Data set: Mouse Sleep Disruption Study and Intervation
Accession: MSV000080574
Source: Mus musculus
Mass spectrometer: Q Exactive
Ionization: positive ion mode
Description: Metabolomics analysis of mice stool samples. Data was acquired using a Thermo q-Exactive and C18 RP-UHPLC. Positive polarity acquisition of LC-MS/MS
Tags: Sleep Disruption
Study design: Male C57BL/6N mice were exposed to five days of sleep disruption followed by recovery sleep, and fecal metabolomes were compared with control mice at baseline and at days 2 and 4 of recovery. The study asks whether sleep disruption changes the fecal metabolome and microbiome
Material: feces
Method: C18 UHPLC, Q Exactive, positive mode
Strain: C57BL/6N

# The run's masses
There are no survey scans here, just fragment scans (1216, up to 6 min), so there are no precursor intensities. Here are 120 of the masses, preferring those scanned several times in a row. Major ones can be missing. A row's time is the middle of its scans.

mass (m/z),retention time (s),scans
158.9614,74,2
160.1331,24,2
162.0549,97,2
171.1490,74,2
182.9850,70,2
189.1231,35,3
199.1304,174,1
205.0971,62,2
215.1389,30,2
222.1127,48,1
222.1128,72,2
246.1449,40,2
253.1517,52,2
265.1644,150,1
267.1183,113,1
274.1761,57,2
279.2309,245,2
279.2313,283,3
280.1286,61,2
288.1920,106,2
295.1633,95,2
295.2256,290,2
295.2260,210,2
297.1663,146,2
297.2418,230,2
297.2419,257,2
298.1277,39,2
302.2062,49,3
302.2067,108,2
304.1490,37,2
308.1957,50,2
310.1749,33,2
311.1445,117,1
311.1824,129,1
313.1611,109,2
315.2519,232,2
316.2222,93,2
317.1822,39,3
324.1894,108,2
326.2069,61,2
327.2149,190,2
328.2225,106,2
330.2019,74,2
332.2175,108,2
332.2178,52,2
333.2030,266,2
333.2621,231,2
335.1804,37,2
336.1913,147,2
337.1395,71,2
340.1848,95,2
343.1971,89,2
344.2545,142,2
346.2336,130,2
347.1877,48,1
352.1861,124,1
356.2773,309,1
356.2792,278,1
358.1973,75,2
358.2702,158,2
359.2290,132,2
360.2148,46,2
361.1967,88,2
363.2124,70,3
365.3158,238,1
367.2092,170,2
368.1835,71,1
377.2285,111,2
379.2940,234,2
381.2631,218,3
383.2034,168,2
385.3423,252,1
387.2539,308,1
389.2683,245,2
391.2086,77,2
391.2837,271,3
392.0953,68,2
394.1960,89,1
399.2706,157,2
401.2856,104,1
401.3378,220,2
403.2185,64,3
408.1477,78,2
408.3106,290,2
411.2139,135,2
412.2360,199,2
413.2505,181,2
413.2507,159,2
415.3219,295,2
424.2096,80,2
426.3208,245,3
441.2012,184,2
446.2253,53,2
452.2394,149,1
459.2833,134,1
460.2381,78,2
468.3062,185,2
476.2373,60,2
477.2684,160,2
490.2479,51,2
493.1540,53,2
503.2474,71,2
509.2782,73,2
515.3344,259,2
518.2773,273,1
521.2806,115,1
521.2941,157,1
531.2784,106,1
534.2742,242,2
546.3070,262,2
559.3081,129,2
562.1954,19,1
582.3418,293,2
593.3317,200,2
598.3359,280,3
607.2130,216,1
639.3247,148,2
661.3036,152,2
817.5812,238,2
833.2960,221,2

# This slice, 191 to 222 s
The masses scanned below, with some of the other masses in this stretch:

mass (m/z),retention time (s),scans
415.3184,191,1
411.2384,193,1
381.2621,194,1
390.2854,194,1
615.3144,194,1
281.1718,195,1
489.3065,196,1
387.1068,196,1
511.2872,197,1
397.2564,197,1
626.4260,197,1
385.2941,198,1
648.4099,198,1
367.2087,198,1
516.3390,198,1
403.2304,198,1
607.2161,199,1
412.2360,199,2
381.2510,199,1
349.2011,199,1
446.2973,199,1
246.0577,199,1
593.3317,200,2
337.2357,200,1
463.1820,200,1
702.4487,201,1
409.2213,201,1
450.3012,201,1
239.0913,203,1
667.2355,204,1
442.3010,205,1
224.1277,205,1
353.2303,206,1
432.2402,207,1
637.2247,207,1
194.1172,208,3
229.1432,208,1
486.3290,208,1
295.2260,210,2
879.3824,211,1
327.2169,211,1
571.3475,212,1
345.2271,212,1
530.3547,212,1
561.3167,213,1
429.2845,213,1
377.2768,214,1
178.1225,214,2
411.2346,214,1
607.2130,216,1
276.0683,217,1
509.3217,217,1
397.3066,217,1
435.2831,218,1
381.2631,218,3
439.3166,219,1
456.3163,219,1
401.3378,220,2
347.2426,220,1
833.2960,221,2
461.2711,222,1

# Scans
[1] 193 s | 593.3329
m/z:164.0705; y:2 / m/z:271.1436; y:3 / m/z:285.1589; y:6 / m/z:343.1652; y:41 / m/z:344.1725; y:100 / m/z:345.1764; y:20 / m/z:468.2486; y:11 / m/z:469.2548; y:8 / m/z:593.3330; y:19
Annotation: C33H45N4O6+; most likely C33H44N4O6 as [M+H]+. No structure assigned. Likely class: Tetrapyrroles and derivatives.
Possible structures for C33H44N4O6 [M+H]+ (probability): CCC1=C(C)C(Cc2[nH]c(C=C3N=C(CC4NC(=O)C(C)C4CC)C(C)=C3CCC(=O)O)c(CCC(=O)O)c2C)NC1=O (in silico): 16%; something else: 84%

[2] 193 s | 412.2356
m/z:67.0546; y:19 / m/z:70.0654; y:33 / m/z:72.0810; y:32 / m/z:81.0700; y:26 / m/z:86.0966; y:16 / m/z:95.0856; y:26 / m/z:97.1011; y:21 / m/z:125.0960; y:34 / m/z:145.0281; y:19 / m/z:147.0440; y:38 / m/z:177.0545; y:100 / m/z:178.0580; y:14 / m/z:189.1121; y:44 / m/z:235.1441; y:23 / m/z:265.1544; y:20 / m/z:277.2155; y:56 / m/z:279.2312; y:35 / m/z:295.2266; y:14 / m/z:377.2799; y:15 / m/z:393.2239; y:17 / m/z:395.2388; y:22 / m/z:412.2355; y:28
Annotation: Low-mass fragments fit 97.1011 C7H13+, 95.0856 C7H11+, 81.0700 C6H9+, 72.0810 C4H10N+, 70.0654 C4H8N+.

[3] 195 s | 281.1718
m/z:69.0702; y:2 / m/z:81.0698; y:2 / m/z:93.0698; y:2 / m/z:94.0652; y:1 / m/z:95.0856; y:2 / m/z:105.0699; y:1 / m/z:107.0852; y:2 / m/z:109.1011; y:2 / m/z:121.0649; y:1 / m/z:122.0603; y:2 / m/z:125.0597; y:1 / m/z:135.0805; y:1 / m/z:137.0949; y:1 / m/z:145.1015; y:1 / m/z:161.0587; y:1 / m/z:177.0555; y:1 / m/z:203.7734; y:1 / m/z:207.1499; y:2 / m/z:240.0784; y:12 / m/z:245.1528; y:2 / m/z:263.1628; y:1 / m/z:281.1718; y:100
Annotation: Tentative composition C14H26NaO4+. The call may need more than this one scan.

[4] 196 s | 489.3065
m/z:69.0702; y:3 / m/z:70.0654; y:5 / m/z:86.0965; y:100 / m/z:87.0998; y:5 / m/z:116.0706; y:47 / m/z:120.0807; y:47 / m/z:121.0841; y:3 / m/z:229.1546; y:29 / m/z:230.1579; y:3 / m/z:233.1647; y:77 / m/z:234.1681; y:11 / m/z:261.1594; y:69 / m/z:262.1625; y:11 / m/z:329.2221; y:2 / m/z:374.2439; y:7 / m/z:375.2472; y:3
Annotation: C26H41N4O5+; most likely C26H40N4O5 as [M+H]+. No structure assigned.
Possible structures for C26H40N4O5 [M+H]+ (probability): CCC(C)C(N)C(=O)NC(Cc1ccccc1)C(=O)NC(C(=O)N1CCCC1C(=O)O)C(C)CC (in silico): 9%; CCC(C)C(N)C(=O)NC(Cc1ccccc1)C(=O)NC(CC(C)C)C(=O)N1CCCC1C(=O)O (in silico): 3%; CCC(C)C(NC(=O)C(Cc1ccccc1)NC(=O)C(N)CC(C)C)C(=O)N1CCCC1C(=O)O (in silico): 3%; something else: 85%

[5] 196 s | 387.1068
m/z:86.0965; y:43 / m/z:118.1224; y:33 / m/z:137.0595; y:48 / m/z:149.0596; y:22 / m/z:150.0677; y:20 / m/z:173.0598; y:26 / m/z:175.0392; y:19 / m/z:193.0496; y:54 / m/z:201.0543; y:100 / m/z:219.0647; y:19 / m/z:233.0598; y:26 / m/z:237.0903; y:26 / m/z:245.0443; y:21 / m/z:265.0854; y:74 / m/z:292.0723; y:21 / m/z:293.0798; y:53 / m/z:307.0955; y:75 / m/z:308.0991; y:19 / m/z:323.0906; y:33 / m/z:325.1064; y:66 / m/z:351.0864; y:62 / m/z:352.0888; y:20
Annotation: Neutral losses: 2 H2O to 351.0864, CH2O2 + H2O to 323.0906. Low-mass fragments fit 118.1224 C6H16NO+, 86.0965 C5H12N+.

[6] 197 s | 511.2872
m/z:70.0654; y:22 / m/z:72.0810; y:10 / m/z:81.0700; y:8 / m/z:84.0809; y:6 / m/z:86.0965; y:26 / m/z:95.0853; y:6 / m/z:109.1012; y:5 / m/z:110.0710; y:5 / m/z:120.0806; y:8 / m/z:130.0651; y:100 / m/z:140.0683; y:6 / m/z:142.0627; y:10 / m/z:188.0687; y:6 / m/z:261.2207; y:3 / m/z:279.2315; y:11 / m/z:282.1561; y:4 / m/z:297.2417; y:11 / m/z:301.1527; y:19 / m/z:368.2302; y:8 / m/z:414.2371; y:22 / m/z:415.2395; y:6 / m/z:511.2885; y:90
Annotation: Comes out with scan 4, and the two masses fit one molecule, C26H40N4O5, as [M+H]+ there and [M+Na]+ here. So this ion is probably C26H40N4NaO5+.

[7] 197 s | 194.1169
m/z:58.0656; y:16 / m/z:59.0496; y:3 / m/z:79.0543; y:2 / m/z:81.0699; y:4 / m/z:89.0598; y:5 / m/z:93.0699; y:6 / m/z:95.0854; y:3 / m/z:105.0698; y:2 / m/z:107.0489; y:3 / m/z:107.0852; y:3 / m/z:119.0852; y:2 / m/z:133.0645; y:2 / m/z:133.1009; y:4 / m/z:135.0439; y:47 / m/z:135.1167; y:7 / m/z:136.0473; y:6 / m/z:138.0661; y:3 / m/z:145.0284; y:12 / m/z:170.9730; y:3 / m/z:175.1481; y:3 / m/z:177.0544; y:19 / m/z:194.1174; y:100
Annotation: Tentative composition C11H16NO2+.
Possible structures for C11H16NO2 [M]+ (probability): (4-carboxyphenyl)methyl-trimethylazanium, C[N+](C)(C)Cc1ccc(C(=O)O)cc1: 16%; something else: 84%

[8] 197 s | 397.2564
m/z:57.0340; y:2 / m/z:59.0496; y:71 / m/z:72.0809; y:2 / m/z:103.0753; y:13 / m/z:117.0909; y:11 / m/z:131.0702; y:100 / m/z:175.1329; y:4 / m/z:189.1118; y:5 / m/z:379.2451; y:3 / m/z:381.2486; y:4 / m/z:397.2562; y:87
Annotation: C20H38NaO6+; most likely C20H38O6 as [M+Na]+. No structure assigned. This ion alone may not settle the call.

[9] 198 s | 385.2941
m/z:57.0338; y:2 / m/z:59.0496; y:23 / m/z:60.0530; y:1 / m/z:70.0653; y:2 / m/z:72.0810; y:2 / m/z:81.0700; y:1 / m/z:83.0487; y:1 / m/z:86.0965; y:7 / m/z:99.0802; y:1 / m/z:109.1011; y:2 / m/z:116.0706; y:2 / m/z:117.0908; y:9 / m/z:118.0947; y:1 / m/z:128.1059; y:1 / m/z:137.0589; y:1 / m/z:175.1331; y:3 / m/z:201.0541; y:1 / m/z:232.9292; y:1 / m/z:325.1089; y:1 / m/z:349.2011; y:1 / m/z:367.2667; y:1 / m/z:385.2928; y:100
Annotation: Low-mass fragments fit 116.0706 C5H10NO2+, 86.0965 C5H12N+, 72.0810 C4H10N+, 70.0653 C4H8N+, 59.0496 C3H7O+.

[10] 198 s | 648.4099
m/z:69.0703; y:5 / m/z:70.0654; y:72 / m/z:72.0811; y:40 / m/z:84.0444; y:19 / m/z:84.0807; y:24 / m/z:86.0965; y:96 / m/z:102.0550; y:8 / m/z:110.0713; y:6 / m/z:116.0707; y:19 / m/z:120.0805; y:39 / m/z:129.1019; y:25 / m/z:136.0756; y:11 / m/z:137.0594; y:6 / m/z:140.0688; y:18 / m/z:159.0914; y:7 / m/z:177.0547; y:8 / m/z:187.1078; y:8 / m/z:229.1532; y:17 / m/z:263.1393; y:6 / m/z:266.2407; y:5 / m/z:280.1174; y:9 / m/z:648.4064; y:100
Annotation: Low-mass fragments fit 120.0805 C8H10N+, 86.0965 C5H12N+, 84.0807 C5H10N+, 72.0811 C4H10N+, 70.0654 C4H8N+.

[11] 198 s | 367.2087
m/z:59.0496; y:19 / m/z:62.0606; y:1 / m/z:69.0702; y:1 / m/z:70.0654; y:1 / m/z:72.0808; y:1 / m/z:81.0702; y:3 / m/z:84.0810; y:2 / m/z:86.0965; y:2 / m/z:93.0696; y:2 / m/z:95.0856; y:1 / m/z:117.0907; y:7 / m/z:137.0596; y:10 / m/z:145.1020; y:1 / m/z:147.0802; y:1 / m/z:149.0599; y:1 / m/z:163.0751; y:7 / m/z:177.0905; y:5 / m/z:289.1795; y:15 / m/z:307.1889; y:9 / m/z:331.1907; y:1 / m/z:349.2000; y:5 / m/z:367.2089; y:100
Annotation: C18H32NaO6+; most likely C18H32O6 as [M+Na]+. No structure assigned. This scan alone may not settle the call.

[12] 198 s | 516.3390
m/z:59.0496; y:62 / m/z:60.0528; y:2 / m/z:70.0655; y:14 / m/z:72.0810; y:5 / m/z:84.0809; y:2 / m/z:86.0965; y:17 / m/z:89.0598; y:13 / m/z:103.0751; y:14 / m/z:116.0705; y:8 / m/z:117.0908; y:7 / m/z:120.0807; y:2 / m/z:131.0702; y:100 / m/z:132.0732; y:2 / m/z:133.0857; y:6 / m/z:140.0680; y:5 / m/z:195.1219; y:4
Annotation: Ranked ion formulas (unconfirmed): C23H50NO11+ 0.12. Low-mass fragments fit 116.0705 C5H10NO2+, 89.0598 C4H9O2+, 86.0965 C5H12N+, 70.0655 C4H8N+, 59.0496 C3H7O+.

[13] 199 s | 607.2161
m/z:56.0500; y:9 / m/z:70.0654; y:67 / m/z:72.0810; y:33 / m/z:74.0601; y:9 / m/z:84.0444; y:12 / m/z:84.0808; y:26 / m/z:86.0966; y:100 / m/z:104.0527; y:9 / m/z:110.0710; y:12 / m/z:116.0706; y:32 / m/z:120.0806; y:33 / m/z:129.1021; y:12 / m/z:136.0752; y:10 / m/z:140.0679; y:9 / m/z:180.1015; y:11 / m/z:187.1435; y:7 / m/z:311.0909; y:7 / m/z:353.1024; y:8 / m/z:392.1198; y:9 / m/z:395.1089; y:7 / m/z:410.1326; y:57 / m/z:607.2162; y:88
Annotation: Low-mass fragments fit 120.0806 C8H10N+, 116.0706 C5H10NO2+, 86.0966 C5H12N+, 72.0810 C4H10N+, 70.0654 C4H8N+.

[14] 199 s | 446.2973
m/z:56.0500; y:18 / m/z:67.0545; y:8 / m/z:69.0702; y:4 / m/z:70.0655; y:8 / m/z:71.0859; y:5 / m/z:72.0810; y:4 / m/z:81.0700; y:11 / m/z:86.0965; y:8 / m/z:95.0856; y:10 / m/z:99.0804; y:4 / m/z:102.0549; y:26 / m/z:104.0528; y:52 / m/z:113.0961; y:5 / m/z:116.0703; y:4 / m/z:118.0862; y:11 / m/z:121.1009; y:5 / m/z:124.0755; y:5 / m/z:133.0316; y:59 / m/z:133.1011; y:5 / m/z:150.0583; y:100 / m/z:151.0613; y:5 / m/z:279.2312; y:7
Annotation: Low-mass fragments fit 118.0862 C5H12NO2+, 102.0549 C4H8NO2+, 95.0856 C7H11+, 81.0700 C6H9+, 56.0500 C3H6N+.

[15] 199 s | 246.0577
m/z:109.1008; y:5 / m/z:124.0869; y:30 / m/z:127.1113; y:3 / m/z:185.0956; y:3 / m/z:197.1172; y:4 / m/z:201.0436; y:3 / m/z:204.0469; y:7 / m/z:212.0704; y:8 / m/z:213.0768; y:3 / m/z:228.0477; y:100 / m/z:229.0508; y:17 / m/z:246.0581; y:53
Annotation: C13H12NO2S+; most likely C13H11NO2S as [M+H]+. No structure assigned. This scan alone may not settle the call.

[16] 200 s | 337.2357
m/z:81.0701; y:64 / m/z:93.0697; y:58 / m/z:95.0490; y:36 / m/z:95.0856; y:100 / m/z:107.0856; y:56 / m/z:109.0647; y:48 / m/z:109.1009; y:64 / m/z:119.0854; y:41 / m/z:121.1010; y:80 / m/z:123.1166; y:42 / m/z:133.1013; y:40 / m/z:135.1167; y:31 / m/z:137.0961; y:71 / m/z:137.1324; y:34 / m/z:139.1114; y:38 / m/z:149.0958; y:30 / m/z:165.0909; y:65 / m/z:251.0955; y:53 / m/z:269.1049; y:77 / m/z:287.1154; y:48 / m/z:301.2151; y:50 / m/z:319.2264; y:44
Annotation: Neutral losses: H2O to 319.2264, 2 H2O to 301.2151. Low-mass fragments fit 121.1010 C9H13+, 109.1009 C8H13+, 95.0856 C7H11+, 93.0697 C7H9+, 81.0701 C6H9+.

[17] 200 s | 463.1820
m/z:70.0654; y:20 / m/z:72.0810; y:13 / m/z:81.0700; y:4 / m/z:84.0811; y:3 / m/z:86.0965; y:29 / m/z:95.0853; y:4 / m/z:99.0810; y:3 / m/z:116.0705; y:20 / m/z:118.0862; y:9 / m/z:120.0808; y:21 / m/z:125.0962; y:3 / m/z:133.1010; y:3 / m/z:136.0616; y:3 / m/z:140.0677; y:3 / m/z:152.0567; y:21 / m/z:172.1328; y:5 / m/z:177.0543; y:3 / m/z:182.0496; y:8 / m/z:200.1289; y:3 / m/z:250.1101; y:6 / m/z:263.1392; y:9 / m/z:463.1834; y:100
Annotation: [M+Na]+ of C24H28N2O6, probably Diferuloyl putrescine, COc1cc(C=CC(=O)NCCCCNC(=O)C=Cc2ccc(O)c(OC)c2)ccc1O. This ion alone may not settle the call.

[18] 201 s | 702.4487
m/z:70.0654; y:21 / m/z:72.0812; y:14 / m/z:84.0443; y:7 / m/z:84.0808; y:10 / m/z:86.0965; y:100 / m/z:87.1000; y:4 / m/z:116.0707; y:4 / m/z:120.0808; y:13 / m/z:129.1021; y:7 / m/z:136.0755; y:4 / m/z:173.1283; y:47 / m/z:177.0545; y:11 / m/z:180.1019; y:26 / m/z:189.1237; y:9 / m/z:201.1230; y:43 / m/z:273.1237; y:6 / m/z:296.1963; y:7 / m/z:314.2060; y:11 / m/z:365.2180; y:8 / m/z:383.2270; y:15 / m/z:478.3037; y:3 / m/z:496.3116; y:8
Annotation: Low-mass fragments fit 120.0808 C8H10N+, 86.0965 C5H12N+, 84.0808 C5H10N+, 72.0812 C4H10N+, 70.0654 C4H8N+.

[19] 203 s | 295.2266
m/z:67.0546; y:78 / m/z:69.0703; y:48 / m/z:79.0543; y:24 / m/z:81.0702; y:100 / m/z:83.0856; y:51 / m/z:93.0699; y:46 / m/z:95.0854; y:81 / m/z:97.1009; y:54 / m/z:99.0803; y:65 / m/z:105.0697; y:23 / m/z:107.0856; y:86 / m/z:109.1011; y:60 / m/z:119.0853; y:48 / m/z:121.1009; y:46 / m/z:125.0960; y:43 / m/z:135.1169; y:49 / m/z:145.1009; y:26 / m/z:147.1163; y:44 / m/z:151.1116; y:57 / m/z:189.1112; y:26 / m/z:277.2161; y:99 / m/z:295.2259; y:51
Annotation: The ion is C18H31O3+.

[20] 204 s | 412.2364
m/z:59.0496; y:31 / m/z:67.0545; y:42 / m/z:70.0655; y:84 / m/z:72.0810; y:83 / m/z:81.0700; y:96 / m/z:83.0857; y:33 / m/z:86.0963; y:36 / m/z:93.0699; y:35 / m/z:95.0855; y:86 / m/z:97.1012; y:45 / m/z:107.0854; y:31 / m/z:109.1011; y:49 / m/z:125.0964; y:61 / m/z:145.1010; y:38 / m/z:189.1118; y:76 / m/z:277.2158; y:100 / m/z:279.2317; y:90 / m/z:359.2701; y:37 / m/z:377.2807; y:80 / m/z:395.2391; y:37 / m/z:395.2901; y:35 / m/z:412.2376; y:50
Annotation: Low-mass fragments fit 109.1011 C8H13+, 95.0855 C7H11+, 81.0700 C6H9+, 72.0810 C4H10N+, 70.0655 C4H8N+.

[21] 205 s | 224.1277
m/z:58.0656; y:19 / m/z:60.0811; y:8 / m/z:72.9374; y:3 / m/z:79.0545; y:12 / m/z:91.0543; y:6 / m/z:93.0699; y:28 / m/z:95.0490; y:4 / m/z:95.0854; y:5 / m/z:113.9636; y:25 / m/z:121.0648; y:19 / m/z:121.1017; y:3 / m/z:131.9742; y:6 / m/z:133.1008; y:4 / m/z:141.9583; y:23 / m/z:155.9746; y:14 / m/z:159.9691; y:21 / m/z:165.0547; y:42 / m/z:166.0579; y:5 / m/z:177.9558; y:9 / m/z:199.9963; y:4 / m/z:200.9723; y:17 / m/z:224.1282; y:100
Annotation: The ion is C12H18NO3+.

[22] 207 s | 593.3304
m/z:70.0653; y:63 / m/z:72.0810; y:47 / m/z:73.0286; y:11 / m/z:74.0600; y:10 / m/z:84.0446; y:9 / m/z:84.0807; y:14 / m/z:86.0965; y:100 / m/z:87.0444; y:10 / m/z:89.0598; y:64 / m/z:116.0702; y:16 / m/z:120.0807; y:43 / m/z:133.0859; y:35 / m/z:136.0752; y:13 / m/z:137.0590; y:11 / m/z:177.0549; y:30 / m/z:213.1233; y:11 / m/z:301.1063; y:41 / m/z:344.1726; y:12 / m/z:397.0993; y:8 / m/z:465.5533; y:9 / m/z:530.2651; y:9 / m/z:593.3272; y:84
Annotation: Low-mass fragments fit 120.0807 C8H10N+, 89.0598 C4H9O2+, 86.0965 C5H12N+, 72.0810 C4H10N+, 70.0653 C4H8N+.

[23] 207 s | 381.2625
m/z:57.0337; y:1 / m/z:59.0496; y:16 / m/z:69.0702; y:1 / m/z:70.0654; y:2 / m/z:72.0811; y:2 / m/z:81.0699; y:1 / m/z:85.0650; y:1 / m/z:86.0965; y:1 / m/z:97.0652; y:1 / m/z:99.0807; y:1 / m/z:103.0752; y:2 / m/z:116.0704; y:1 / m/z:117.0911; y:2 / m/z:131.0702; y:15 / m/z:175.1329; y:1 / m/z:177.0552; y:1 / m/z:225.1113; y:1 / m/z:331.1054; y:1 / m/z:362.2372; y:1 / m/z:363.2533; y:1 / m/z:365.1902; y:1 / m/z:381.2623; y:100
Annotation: Level 4: C22H37O5+.

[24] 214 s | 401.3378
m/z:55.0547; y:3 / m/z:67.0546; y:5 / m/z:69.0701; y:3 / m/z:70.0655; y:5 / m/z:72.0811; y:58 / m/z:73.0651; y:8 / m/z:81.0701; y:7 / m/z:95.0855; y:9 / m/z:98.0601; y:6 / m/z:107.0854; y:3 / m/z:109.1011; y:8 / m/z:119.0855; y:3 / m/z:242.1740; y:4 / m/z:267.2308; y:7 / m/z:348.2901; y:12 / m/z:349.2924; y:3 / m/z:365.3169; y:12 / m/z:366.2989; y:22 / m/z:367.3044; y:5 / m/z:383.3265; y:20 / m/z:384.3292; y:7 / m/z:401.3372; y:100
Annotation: C22H45N2O4+; most likely C22H44N2O4 as [M+H]+. No structure assigned.

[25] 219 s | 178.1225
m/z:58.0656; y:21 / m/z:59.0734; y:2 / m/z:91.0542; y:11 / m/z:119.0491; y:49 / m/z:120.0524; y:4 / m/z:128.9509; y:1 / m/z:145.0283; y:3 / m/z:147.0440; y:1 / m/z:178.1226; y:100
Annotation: The ion is C11H16NO+. Likely class: Benzene and substituted derivatives.
Possible structures for C11H16NO [M]+ (probability): (3-formylphenyl)methyl-trimethylazanium, C[N+](C)(C)Cc1cccc(C=O)c1: 34%; (2-formylphenyl)methyl-trimethylazanium, C[N+](C)(C)Cc1ccccc1C=O: 27%; trimethyl(phenacyl)azanium, C[N+](C)(C)CC(=O)c1ccccc1: 16%; (4-formylphenyl)methyl-trimethylazanium, C[N+](C)(C)Cc1ccc(C=O)cc1: 4%; something else: 19%

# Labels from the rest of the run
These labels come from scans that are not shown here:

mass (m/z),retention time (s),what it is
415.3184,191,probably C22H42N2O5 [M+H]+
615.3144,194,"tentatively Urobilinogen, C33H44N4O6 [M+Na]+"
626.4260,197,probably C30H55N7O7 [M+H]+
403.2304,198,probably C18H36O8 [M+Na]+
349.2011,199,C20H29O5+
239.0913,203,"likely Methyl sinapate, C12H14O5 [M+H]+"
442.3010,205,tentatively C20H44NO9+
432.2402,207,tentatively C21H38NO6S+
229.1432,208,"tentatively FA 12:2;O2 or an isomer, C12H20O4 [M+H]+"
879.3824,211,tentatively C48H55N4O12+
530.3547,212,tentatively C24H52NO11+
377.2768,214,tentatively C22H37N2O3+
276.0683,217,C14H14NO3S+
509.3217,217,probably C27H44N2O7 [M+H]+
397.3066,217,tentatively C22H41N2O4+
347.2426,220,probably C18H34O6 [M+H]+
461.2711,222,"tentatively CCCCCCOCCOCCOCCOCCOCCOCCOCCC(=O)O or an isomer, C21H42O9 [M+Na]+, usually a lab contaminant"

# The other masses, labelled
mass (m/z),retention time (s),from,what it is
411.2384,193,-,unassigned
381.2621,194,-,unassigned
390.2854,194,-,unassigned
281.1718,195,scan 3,tentatively C14H26NaO4+
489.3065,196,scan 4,probably C26H40N4O5 [M+H]+
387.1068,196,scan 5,unassigned
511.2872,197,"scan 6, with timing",probably [M+Na]+ of the molecule that gives 489.3065 (C26H40N4O5)
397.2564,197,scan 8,probably C20H38O6 [M+Na]+
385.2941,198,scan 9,unassigned
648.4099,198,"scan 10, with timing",probably [M+Na]+ of the molecule that gives 626.4260 (C30H55N7O7)
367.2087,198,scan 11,probably C18H32O6 [M+Na]+
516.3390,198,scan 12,unassigned
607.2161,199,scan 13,unassigned
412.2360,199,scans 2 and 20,unassigned
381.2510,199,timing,probably [M+H]+ of the molecule that gives 403.2304 (C18H36O8)
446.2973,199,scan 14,unassigned
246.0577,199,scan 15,probably C13H11NO2S [M+H]+
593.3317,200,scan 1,probably C33H44N4O6 [M+H]+
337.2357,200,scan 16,unassigned
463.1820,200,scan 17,"likely Diferuloyl putrescine, C24H28N2O6 [M+Na]+"
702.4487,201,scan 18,unassigned
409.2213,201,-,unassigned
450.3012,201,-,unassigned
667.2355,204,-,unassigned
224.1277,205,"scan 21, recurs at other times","C12H18NO3+ (perhaps background, or a peak's tail)"
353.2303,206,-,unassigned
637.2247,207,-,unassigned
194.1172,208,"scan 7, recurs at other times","tentatively C11H16NO2+ (perhaps background, or a peak's tail)"
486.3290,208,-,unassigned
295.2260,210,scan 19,C18H31O3+
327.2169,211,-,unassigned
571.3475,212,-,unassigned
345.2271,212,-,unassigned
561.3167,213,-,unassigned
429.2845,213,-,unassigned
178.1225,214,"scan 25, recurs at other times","C11H16NO+ (perhaps background, or a peak's tail)"
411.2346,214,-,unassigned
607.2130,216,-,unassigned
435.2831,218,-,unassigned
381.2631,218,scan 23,C22H37O5+
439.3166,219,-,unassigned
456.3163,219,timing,"probably [M+NH4]+ of the molecule that gives 461.2711 (tentatively CCCCCCOCCOCCOCCOCCOCCOCCOCCC(=O)O or an isomer), usually a lab contaminant"
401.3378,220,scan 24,probably C22H44N2O4 [M+H]+
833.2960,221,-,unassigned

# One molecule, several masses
- At 196 s, 2 masses probably come from one molecule, C26H40N4O5: 489.3065 [M+H]+ and 511.2872 [M+Na]+.
- At 197 s, 2 masses probably come from one molecule, C30H55N7O7: 626.4260 [M+H]+ and 648.4099 [M+Na]+.
- At 198 s, 2 masses probably come from one molecule, C18H36O8: 403.2304 [M+Na]+ and 381.2510 [M+H]+.
- At 222 s, 2 masses probably come from one molecule, tentatively CCCCCCOCCOCCOCCOCCOCCOCCOCCC(=O)O or an isomer (C21H42O9), usually a lab contaminant: 461.2711 [M+Na]+ and 456.3163 [M+NH4]+.